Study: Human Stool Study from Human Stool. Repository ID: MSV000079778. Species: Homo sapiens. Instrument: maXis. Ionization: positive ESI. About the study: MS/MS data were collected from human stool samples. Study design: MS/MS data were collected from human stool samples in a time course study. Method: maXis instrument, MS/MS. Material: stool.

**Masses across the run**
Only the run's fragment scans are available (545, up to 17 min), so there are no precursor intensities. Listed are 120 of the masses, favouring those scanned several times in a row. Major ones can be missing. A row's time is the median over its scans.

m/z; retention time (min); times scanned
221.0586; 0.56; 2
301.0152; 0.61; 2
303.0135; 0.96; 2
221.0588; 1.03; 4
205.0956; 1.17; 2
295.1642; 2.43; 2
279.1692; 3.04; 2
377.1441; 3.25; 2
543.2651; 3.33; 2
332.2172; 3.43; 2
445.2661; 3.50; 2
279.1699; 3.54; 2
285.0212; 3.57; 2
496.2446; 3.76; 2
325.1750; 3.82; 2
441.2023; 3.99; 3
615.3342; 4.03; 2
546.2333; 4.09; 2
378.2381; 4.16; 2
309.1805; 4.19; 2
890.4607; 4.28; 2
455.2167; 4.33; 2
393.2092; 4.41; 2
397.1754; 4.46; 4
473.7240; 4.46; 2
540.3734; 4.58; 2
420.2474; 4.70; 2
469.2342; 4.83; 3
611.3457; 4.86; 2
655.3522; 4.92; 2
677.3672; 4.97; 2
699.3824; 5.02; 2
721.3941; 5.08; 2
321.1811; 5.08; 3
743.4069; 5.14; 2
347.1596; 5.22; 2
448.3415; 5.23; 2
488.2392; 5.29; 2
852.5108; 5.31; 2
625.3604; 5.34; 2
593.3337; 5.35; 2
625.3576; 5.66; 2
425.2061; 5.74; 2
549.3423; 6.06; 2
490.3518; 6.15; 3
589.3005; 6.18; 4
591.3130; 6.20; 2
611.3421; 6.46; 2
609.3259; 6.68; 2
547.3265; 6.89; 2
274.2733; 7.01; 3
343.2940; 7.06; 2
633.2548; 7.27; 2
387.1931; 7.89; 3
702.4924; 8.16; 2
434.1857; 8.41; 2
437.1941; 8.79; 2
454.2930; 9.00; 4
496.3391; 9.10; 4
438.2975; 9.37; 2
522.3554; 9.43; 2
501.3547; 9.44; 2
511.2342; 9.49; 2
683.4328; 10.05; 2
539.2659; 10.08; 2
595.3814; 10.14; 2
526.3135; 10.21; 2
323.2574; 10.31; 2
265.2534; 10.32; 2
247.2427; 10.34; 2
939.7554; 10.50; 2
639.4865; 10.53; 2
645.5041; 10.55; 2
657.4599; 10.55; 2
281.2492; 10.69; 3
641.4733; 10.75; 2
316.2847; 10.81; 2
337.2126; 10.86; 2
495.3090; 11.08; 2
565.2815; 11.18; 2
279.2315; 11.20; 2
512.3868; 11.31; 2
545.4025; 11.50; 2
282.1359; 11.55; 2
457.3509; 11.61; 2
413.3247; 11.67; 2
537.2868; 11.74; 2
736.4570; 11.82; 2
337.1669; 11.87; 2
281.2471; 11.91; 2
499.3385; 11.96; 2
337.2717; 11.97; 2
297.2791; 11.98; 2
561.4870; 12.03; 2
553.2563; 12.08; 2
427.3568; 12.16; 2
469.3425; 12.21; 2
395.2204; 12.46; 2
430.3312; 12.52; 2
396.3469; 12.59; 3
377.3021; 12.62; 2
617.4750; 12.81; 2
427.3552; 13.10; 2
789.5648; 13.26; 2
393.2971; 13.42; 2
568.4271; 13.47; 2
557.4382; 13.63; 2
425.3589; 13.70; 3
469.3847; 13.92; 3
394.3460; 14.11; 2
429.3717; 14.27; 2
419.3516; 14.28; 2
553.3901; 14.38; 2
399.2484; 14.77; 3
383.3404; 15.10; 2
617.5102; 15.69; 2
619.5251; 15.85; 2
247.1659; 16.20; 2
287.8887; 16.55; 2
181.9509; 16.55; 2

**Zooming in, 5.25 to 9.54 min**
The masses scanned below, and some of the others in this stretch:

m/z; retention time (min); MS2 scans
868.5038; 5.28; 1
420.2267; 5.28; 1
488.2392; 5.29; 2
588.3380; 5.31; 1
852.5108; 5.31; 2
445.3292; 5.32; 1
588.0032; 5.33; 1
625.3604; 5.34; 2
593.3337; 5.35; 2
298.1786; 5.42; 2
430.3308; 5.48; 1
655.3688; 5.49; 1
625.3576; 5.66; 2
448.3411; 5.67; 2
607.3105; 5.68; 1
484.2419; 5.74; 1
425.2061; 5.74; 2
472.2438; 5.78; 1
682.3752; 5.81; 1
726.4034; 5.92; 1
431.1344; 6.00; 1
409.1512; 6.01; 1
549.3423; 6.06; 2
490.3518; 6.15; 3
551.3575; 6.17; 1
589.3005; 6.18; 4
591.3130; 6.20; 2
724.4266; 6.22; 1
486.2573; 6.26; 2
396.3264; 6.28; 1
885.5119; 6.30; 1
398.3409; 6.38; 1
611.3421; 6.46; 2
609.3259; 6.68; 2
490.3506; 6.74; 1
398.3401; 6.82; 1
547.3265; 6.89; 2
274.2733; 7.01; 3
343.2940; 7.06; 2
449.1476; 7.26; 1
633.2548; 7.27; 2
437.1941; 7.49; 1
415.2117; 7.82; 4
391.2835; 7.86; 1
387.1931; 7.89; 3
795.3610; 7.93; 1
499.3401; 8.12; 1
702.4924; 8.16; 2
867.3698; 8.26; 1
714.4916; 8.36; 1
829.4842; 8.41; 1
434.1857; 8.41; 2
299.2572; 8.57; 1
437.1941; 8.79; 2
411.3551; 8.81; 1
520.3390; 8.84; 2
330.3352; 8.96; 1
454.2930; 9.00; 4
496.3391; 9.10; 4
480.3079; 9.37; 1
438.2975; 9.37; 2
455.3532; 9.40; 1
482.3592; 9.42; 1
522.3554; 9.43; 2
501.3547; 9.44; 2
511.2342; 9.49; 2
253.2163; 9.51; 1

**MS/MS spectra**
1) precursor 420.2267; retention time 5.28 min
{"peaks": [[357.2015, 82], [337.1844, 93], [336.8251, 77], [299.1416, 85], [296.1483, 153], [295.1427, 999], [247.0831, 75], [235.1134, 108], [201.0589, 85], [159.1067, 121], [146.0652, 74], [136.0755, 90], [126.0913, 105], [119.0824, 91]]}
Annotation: Likely formula C25H29N3O3 ([M+H]+, ion C25H30N3O3+). A better scan would help confirm this.
Annotated peaks: 119.0824 C4H11N2O2+ | 126.0913 C7H12NO+ | 136.0755 C8H10NO+ | 235.1134 C17H15O+ | 295.1427 C18H19N2O2+

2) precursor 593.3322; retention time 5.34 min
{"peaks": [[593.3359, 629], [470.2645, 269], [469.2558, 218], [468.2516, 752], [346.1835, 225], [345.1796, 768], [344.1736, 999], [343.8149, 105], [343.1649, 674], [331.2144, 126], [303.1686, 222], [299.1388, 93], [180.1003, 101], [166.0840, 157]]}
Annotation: Likely formula C33H44N4O6 ([M+H]+, ion C33H45N4O6+).
Annotated peaks: 299.1388 C17H19N2O3+ | 344.1736 C22H22N3O+ | 593.3359 C33H45N4O6+ (precursor)
Structure candidates for C33H44N4O6 [M+H]+, most likely first: CCC1=C(C)C(=O)NC1CC1=NC(=Cc2[nH]c(CC3NC(=O)C(CC)C3C)c(C)c2CCC(=O)O)C(CCC(=O)O)=C1C (in silico): 12% | CCC=C(C)C(Cc1[nH]c(C=C2N=C(CC3NC(=O)C(C)=C3CC)C(C)=C2CCC(=O)O)c(CCC(=O)O)c1C)NC=O: 4% | something else: 84%

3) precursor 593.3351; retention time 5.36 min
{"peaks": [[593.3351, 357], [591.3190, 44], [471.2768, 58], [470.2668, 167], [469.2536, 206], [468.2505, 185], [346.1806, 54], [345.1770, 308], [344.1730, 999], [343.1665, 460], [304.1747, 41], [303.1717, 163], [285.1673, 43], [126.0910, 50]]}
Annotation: Likely formula C33H44N4O6 ([M+H]+, ion C33H45N4O6+). Class: Tetrapyrroles and derivatives.
Annotated peaks: 126.0910 C7H12NO+ | 285.1673 C15H25O5+ | 593.3351 C33H45N4O6+ (precursor)
Structure candidates for C33H44N4O6 [M+H]+, most likely first: CCC1=C(C)C(=O)NC1CC1=NC(=Cc2[nH]c(CC3NC(=O)C(CC)C3C)c(C)c2CCC(=O)O)C(CCC(=O)O)=C1C (in silico): 12% | CCC=C(C)C(Cc1[nH]c(C=C2N=C(CC3NC(=O)C(C)=C3CC)C(C)=C2CCC(=O)O)c(CCC(=O)O)c1C)NC=O: 4% | something else: 84%

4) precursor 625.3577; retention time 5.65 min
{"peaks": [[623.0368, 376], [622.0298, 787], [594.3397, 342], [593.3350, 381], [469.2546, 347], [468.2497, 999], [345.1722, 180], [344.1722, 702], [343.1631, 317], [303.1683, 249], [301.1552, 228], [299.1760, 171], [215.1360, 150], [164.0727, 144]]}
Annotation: Likely formula C34H48N4O7 ([M+H]+, ion C34H49N4O7+).
Annotated peaks: 301.1552 C17H21N2O3+ | 593.3350 C33H45N4O6+ (loss of CH4O)

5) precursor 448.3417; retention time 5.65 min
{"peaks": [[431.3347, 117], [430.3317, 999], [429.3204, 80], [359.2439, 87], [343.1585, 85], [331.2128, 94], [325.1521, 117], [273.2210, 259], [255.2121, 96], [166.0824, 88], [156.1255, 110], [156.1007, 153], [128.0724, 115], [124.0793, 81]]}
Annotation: Tentative composition C27H46NO4+.
Annotated peaks: 128.0724 C6H10NO2+ | 156.1007 C8H14NO2+ | 255.2121 C19H27+ | 273.2210 C19H29O+ | 430.3317 C27H44NO3+ (loss of H2O)

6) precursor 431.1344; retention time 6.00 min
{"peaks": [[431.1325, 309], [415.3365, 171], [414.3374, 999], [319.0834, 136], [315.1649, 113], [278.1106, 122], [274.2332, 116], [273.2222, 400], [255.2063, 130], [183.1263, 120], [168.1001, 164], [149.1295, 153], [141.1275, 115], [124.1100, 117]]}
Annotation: The ion is C20H25ClN2NaO5+. Another ion of the same compound would help confirm this. Much of the strong signal is not assigned to this ion.

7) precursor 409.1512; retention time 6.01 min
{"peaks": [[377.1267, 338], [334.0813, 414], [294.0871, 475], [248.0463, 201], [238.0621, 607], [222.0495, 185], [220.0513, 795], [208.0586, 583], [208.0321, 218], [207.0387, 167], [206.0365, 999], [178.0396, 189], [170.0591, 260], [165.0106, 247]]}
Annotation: C20H25ClN2O5, [M+H]+: amlodipine or an isomer (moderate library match). CCOC(=O)C1=C(COCCN)NC(C)=C(C(=O)OC)C1c1ccccc1Cl The spectrum does not separate it from CCOC(O)=C1C(COCCN)=NC(C)=C(C(=O)OC)C1c1ccccc1Cl. Compound class: Organoheterocyclic compounds > Pyridines and derivatives.
Annotated peaks: 165.0106 C9H6ClO+ | 206.0365 C11H9ClNO+ | 208.0586 C10H10NO4+ | 220.0513 C12H11ClNO+ | 238.0621 C12H13ClNO2+ | 248.0463 C13H11ClNO2+ | 294.0871 C15H17ClNO3+ | 334.0813 C17H17ClNO4+ (loss of C3H9NO) | 377.1267 C19H22ClN2O4+ (loss of CH4O)

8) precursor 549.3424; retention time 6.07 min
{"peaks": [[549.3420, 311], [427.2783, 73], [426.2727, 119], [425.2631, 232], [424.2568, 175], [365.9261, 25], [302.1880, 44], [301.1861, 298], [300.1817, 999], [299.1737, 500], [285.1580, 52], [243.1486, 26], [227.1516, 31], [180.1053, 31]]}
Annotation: Likely formula C32H44N4O4 ([M+H]+, ion C32H45N4O4+). Class: Tetrapyrroles and derivatives. A better scan would help confirm this.
Annotated peaks: 424.2568 C25H34N3O3+ | 425.2631 C29H33N2O+ | 426.2727 C25H36N3O3+ | 427.2783 C29H35N2O+ | 549.3420 C32H45N4O4+ (precursor)

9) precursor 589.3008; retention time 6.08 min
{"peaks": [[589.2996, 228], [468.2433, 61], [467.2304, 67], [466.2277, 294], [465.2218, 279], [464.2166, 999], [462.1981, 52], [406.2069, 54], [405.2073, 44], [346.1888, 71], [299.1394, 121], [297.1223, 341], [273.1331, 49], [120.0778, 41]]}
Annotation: Likely formula C33H40N4O6 ([M+H]+, ion C33H41N4O6+). Class: Tetrapyrroles and derivatives.
Annotated peaks: 120.0778 C3H10N3O2+ | 299.1394 C17H19N2O3+ | 405.2073 C26H29O4+ | 462.1981 C26H28N3O5+ | 464.2166 C26H30N3O5+ | 466.2277 C27H32NO6+ | 468.2433 C27H34NO6+ | 589.2996 C33H41N4O6+ (precursor)
Structure candidates for C33H40N4O6 [M+H]+, most likely first: CCC1=C(C)C(C=c2[nH]c(=Cc3[nH]c(CC4NC(=O)C(C)=C4CC)c(C)c3CCC(=O)O)c(CCC(=O)O)c2C)=NC1=O: 44% | something else: 56%

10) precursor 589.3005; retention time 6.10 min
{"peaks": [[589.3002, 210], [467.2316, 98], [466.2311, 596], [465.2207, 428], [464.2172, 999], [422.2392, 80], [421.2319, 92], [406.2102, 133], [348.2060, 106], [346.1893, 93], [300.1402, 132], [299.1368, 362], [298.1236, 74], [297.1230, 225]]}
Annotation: Likely formula C33H40N4O6 ([M+H]+, ion C33H41N4O6+). Class: Tetrapyrroles and derivatives.
Annotated peaks: 346.1893 C22H24N3O+ | 348.2060 C22H26N3O+ | 406.2102 C24H28N3O3+ | 466.2311 C26H32N3O5+ | 589.3002 C33H41N4O6+ (precursor)
Structure candidates for C33H40N4O6 [M+H]+, most likely first: CCC1=C(C)C(C=c2[nH]c(=Cc3[nH]c(CC4NC(=O)C(C)=C4CC)c(C)c3CCC(=O)O)c(CCC(=O)O)c2C)=NC1=O: 44% | something else: 56%

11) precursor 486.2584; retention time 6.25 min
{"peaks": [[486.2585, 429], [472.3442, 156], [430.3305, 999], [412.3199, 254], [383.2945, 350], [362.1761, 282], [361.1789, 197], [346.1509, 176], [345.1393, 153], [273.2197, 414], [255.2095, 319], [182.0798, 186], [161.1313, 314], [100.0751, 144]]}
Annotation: Likely formula C26H35N3O6 ([M+H]+, ion C26H36N3O6+). A better scan would help confirm this.
Annotated peaks: 100.0751 C5H10NO+ | 161.1313 C12H17+ | 182.0798 C9H12NO3+ | 362.1761 C23H24NO3+ | 486.2585 C26H36N3O6+ (precursor)

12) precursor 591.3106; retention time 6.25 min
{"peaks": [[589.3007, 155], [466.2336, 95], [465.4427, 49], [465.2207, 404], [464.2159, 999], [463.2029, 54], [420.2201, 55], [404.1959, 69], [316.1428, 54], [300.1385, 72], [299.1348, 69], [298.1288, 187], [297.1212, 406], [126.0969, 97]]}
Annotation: Tentative composition C33H41N4O6+. What was isolated is the M+2 isotope of that ion.

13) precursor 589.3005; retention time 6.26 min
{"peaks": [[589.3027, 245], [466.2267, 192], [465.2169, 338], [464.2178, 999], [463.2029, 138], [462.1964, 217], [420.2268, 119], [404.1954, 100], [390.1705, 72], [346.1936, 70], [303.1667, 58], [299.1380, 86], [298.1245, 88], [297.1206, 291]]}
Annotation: Likely formula C33H40N4O6 ([M+H]+, ion C33H41N4O6+).
Annotated peaks: 303.1667 C12H23N4O5+ | 404.1954 C24H26N3O3+ | 420.2268 C25H30N3O3+ | 462.1964 C27H28NO6+ | 466.2267 C27H32NO6+ | 589.3027 C33H41N4O6+ (precursor)
Structure candidates for C33H40N4O6 [M+H]+, most likely first: CCC1=C(C)C(C=c2[nH]c(=Cc3[nH]c(CC4NC(=O)C(C)=C4CC)c(C)c3CCC(=O)O)c(CCC(=O)O)c2C)=NC1=O: 47% | something else: 53%

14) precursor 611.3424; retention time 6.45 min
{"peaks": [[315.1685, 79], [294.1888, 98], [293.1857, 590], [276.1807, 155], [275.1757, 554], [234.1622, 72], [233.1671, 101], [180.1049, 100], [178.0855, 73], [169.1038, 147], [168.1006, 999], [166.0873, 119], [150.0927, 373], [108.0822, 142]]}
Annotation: Likely formula C33H46N4O7 ([M+H]+, ion C33H47N4O7+). Class: Tetrapyrroles and derivatives.
Annotated peaks: 108.0822 C7H10N+ | 150.0927 C9H12NO+ | 166.0873 C9H12NO2+ | 178.0855 C10H12NO2+ | 233.1671 C14H21N2O+ | 234.1622 C13H20N3O+ | 275.1757 C16H23N2O2+ | 293.1857 C16H25N2O3+

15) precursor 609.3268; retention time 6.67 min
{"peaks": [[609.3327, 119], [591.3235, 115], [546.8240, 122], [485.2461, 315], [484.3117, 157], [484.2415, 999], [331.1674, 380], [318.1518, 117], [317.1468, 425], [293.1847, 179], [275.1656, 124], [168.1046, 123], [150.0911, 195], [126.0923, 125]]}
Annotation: Likely formula C33H44N4O7 ([M+H]+, ion C33H45N4O7+). Class: Tetrapyrroles and derivatives. A better scan would help confirm this.
Annotated peaks: 126.0923 C7H12NO+ | 150.0911 C9H12NO+ | 275.1656 C17H23O3+ | 484.2415 C26H34N3O6+ | 591.3235 C33H43N4O6+ (loss of H2O) | 609.3327 C33H45N4O7+ (precursor)
Structure candidates for C33H44N4O7 [M+H]+, most likely first: CCC1=C(C)C(Cc2[nH]c(Cc3[nH]c(CC4NC(=O)C(C)=C4CCO)c(C)c3CCC(=O)O)c(CCC(=O)O)c2C)NC1=O: 11% | something else: 89%

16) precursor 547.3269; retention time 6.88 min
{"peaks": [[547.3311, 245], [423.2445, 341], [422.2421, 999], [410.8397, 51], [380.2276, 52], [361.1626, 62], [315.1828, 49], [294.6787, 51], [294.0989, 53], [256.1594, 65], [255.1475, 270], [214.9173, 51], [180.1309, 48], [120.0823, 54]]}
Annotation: Likely formula C32H42N4O4 ([M+H]+, ion C32H43N4O4+). A better scan would help confirm this.
Annotated peaks: 120.0823 C8H10N+ | 361.1626 C21H21N4O2+ | 422.2421 C25H32N3O3+ | 547.3311 C32H43N4O4+ (precursor)

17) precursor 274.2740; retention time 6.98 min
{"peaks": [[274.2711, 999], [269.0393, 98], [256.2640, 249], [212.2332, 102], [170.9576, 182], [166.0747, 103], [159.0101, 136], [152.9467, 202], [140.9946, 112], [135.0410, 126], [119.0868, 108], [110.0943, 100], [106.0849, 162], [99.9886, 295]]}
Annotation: Tentative composition C16H36NO2+.

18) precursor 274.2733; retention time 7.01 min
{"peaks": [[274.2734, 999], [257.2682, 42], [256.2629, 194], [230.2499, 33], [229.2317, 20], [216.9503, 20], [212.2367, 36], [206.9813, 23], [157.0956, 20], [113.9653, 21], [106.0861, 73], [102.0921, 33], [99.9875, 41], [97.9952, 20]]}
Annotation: Tentative composition C16H36NO2+.
Annotated peaks: 102.0921 C5H12NO+ | 106.0861 C4H12NO2+ | 212.2367 C14H30N+ (loss of C2H6O2) | 230.2499 C14H32NO+ (loss of C2H4O) | 256.2629 C16H34NO+ (loss of H2O) | 274.2734 C16H36NO2+ (precursor)
Structure candidates, most likely first: Lauryldiethanolamine, CCCCCCCCCCCCN(CCO)CCO as [M+H]+: 7% | Palmitic acid, CCCCCCCCCCCCCCCC(=O)O as [M+NH4]+: 5% | something else: 88%

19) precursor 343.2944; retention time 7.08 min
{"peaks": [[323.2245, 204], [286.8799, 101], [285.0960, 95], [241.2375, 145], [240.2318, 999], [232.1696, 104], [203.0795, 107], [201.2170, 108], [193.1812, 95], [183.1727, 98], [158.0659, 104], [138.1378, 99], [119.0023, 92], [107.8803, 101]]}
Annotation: Tentative composition C19H39N2O3+.
Annotated peaks: 183.1727 C12H23O+ | 240.2318 C15H30NO+

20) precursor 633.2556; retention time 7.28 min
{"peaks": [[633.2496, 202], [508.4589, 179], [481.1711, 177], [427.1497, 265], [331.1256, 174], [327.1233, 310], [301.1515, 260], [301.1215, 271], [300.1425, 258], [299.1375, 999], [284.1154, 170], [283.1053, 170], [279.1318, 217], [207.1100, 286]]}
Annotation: Tentative composition C33H37N4O9+. This spectrum alone may not be enough to confirm it.
Annotated peaks: 207.1100 C6H15N4O4+ | 633.2496 C33H37N4O9+ (precursor)

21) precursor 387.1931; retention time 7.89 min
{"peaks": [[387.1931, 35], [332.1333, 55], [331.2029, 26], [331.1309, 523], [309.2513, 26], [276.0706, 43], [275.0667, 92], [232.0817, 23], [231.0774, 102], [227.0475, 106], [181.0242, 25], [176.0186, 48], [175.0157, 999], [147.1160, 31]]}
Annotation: Tentative composition C19H32O6P+.
Annotated peaks: 175.0157 C6H8O4P+ | 227.0475 C10H12O4P+ | 231.0774 C10H16O4P+ | 275.0667 C11H16O6P+ | 331.1309 C15H24O6P+ (loss of C4H8) | 387.1931 C19H32O6P+ (precursor)
Structure candidates for C19H31O6P [M+H]+, most likely first: CC(C)(C)c1ccc(OP2(=O)OCC(CO)(CO)CO2)c(C(C)(C)C)c1 (in silico): 18% | something else: 82%

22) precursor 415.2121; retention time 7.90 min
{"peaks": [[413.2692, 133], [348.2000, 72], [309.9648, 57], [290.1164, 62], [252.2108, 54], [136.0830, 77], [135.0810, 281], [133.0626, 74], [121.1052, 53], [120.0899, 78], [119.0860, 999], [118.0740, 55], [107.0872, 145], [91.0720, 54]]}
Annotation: Likely formula C24H30O6 ([M+H]+, ion C24H31O6+).
Annotated peaks: 107.0872 C8H11+ | 119.0860 C9H11+ | 135.0810 C9H11O+

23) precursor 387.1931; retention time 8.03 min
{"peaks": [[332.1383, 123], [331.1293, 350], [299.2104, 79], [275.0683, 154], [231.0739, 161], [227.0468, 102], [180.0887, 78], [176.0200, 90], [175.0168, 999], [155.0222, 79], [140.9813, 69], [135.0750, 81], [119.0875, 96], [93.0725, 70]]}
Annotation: Tentative composition C21H27N2O5+. A better scan would help confirm this.
Annotated peaks: 135.0750 C4H11N2O3+ | 227.0468 C12H7N2O3+ | 231.0739 C12H11N2O3+ | 275.0683 C13H11N2O5+ | 299.2104 C19H27N2O+ (loss of C2O4) | 331.1293 C17H19N2O5+ (loss of C4H8)

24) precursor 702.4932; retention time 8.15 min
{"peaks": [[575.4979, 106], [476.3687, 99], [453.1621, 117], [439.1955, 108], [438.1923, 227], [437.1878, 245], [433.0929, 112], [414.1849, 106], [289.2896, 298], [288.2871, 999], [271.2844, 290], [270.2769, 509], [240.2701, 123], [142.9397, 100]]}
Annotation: Candidate ion formulas, none certain: C41H68NO8+ 0.13.

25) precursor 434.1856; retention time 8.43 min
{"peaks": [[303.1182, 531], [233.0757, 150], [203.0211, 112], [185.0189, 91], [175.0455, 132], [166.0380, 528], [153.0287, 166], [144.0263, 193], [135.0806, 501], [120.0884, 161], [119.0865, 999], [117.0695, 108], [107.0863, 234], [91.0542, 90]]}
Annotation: Small ions: 107.0863 C8H11+.

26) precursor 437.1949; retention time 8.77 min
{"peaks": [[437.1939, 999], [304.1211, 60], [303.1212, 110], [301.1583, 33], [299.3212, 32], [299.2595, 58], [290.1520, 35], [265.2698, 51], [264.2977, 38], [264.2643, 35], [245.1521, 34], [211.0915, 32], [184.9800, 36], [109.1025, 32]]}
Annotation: Tentative composition C24H30NaO6+. A better scan would help confirm this.

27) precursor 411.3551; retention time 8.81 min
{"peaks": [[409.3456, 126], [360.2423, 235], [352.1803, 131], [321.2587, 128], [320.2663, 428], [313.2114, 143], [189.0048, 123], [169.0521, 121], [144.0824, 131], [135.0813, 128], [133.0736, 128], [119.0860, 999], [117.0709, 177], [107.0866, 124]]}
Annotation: Small ions: 107.0866 C8H11+.

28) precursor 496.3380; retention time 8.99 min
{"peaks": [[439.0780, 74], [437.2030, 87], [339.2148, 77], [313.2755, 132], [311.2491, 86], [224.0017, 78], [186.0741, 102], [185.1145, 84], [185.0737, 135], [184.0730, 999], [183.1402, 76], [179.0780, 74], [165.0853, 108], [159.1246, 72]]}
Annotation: Tentative composition C24H51NO7P+.
Annotated peaks: 183.1402 C11H19O2+ | 184.0730 C5H15NO4P+ | 186.0741 C8H12NO4+ | 313.2755 C19H37O3+

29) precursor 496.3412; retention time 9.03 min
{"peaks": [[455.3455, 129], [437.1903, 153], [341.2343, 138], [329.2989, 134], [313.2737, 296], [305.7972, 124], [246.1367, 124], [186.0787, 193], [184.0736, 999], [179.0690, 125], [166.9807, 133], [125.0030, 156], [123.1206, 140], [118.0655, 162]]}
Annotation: The ion is C24H51NO7P+. A better scan would help confirm this.
Annotated peaks: 118.0655 C8H8N+ | 179.0690 C10H11O3+ | 313.2737 C19H37O3+

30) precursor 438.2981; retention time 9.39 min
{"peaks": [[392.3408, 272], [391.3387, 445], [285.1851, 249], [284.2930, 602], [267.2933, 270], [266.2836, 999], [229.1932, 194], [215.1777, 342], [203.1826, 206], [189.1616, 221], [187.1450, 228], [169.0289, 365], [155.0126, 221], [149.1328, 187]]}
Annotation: The ion is C21H45NO6P+. A better scan would help confirm this.

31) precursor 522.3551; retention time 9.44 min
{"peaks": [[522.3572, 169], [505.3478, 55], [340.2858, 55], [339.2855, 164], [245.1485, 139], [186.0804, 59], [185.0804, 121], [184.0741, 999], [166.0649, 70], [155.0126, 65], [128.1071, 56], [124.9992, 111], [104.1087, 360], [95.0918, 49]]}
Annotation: The ion is C26H53NO7P+. Class: Glycerophospholipids.
Annotated peaks: 104.1087 C5H14NO+ | 124.9992 C2H6O4P+ | 128.1071 C7H14NO+ | 166.0649 C12H8N+ | 339.2855 C21H39O3+ | 340.2858 C20H38NO3+ | 522.3572 C26H53NO7P+ (precursor)

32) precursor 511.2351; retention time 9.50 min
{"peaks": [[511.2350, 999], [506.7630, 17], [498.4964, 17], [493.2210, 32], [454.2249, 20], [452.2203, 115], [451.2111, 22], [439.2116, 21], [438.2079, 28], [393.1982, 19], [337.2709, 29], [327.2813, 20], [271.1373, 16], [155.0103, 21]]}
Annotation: Tentative composition C27H36NaO8+. A better scan would help confirm this.

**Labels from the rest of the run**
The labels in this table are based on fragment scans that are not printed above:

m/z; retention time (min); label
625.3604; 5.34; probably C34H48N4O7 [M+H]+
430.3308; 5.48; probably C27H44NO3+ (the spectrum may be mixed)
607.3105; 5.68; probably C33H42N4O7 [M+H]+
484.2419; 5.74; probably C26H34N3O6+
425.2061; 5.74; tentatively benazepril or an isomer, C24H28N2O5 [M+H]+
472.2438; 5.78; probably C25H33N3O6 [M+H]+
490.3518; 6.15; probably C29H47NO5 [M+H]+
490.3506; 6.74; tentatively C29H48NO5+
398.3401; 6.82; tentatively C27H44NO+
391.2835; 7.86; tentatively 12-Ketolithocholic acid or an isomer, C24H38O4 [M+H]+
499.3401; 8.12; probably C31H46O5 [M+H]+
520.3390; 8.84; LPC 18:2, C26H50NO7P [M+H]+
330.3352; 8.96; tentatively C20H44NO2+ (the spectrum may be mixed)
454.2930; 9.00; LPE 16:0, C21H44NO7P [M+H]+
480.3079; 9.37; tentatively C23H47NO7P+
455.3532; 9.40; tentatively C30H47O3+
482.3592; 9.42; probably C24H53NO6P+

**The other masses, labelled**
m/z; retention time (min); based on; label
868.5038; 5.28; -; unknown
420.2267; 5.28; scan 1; probably C25H29N3O3 [M+H]+
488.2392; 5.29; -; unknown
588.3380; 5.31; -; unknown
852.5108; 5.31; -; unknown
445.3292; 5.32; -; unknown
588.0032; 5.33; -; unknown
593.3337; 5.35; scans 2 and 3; probably C33H44N4O6 [M+H]+
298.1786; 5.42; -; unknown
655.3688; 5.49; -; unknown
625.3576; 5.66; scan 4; probably C34H48N4O7 [M+H]+
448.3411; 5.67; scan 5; tentatively C27H46NO4+
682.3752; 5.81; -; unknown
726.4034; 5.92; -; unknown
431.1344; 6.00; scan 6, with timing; probably [M+Na]+ of the molecule that gives 409.1512 (tentatively amlodipine or an isomer)
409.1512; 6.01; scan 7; tentatively amlodipine or an isomer, C20H25ClN2O5 [M+H]+
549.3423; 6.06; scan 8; probably C32H44N4O4 [M+H]+
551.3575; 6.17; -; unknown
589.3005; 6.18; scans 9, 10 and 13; probably C33H40N4O6 [M+H]+
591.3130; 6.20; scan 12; perhaps an isotope peak of C33H41N4O6+
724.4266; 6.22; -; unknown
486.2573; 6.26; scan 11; probably C26H35N3O6 [M+H]+
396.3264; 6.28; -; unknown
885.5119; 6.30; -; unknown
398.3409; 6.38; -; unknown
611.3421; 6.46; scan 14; probably C33H46N4O7 [M+H]+
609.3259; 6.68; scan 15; probably C33H44N4O7 [M+H]+
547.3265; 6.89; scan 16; probably C32H42N4O4 [M+H]+
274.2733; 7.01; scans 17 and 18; tentatively C16H36NO2+
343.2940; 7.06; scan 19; tentatively C19H39N2O3+
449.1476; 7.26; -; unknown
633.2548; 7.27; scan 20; tentatively C33H37N4O9+
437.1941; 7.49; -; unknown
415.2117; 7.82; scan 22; probably C24H30O6 [M+H]+
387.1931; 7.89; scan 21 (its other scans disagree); tentatively C19H32O6P+
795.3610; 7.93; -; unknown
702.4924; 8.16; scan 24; unknown
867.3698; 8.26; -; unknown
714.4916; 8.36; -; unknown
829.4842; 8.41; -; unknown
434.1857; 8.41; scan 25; unknown
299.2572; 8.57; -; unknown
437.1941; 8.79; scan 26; tentatively C24H30NaO6+
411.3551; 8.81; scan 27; unknown
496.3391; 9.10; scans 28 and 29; tentatively C24H51NO7P+
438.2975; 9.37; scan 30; probably C21H45NO6P+
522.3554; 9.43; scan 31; C26H53NO7P+
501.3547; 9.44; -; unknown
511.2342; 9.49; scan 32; tentatively C27H36NaO8+
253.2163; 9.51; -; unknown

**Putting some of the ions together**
- At 6.01 min, 2 masses probably come from one molecule, tentatively amlodipine or an isomer (C20H25ClN2O5): 409.1512 [M+H]+ and 431.1344 [M+Na]+.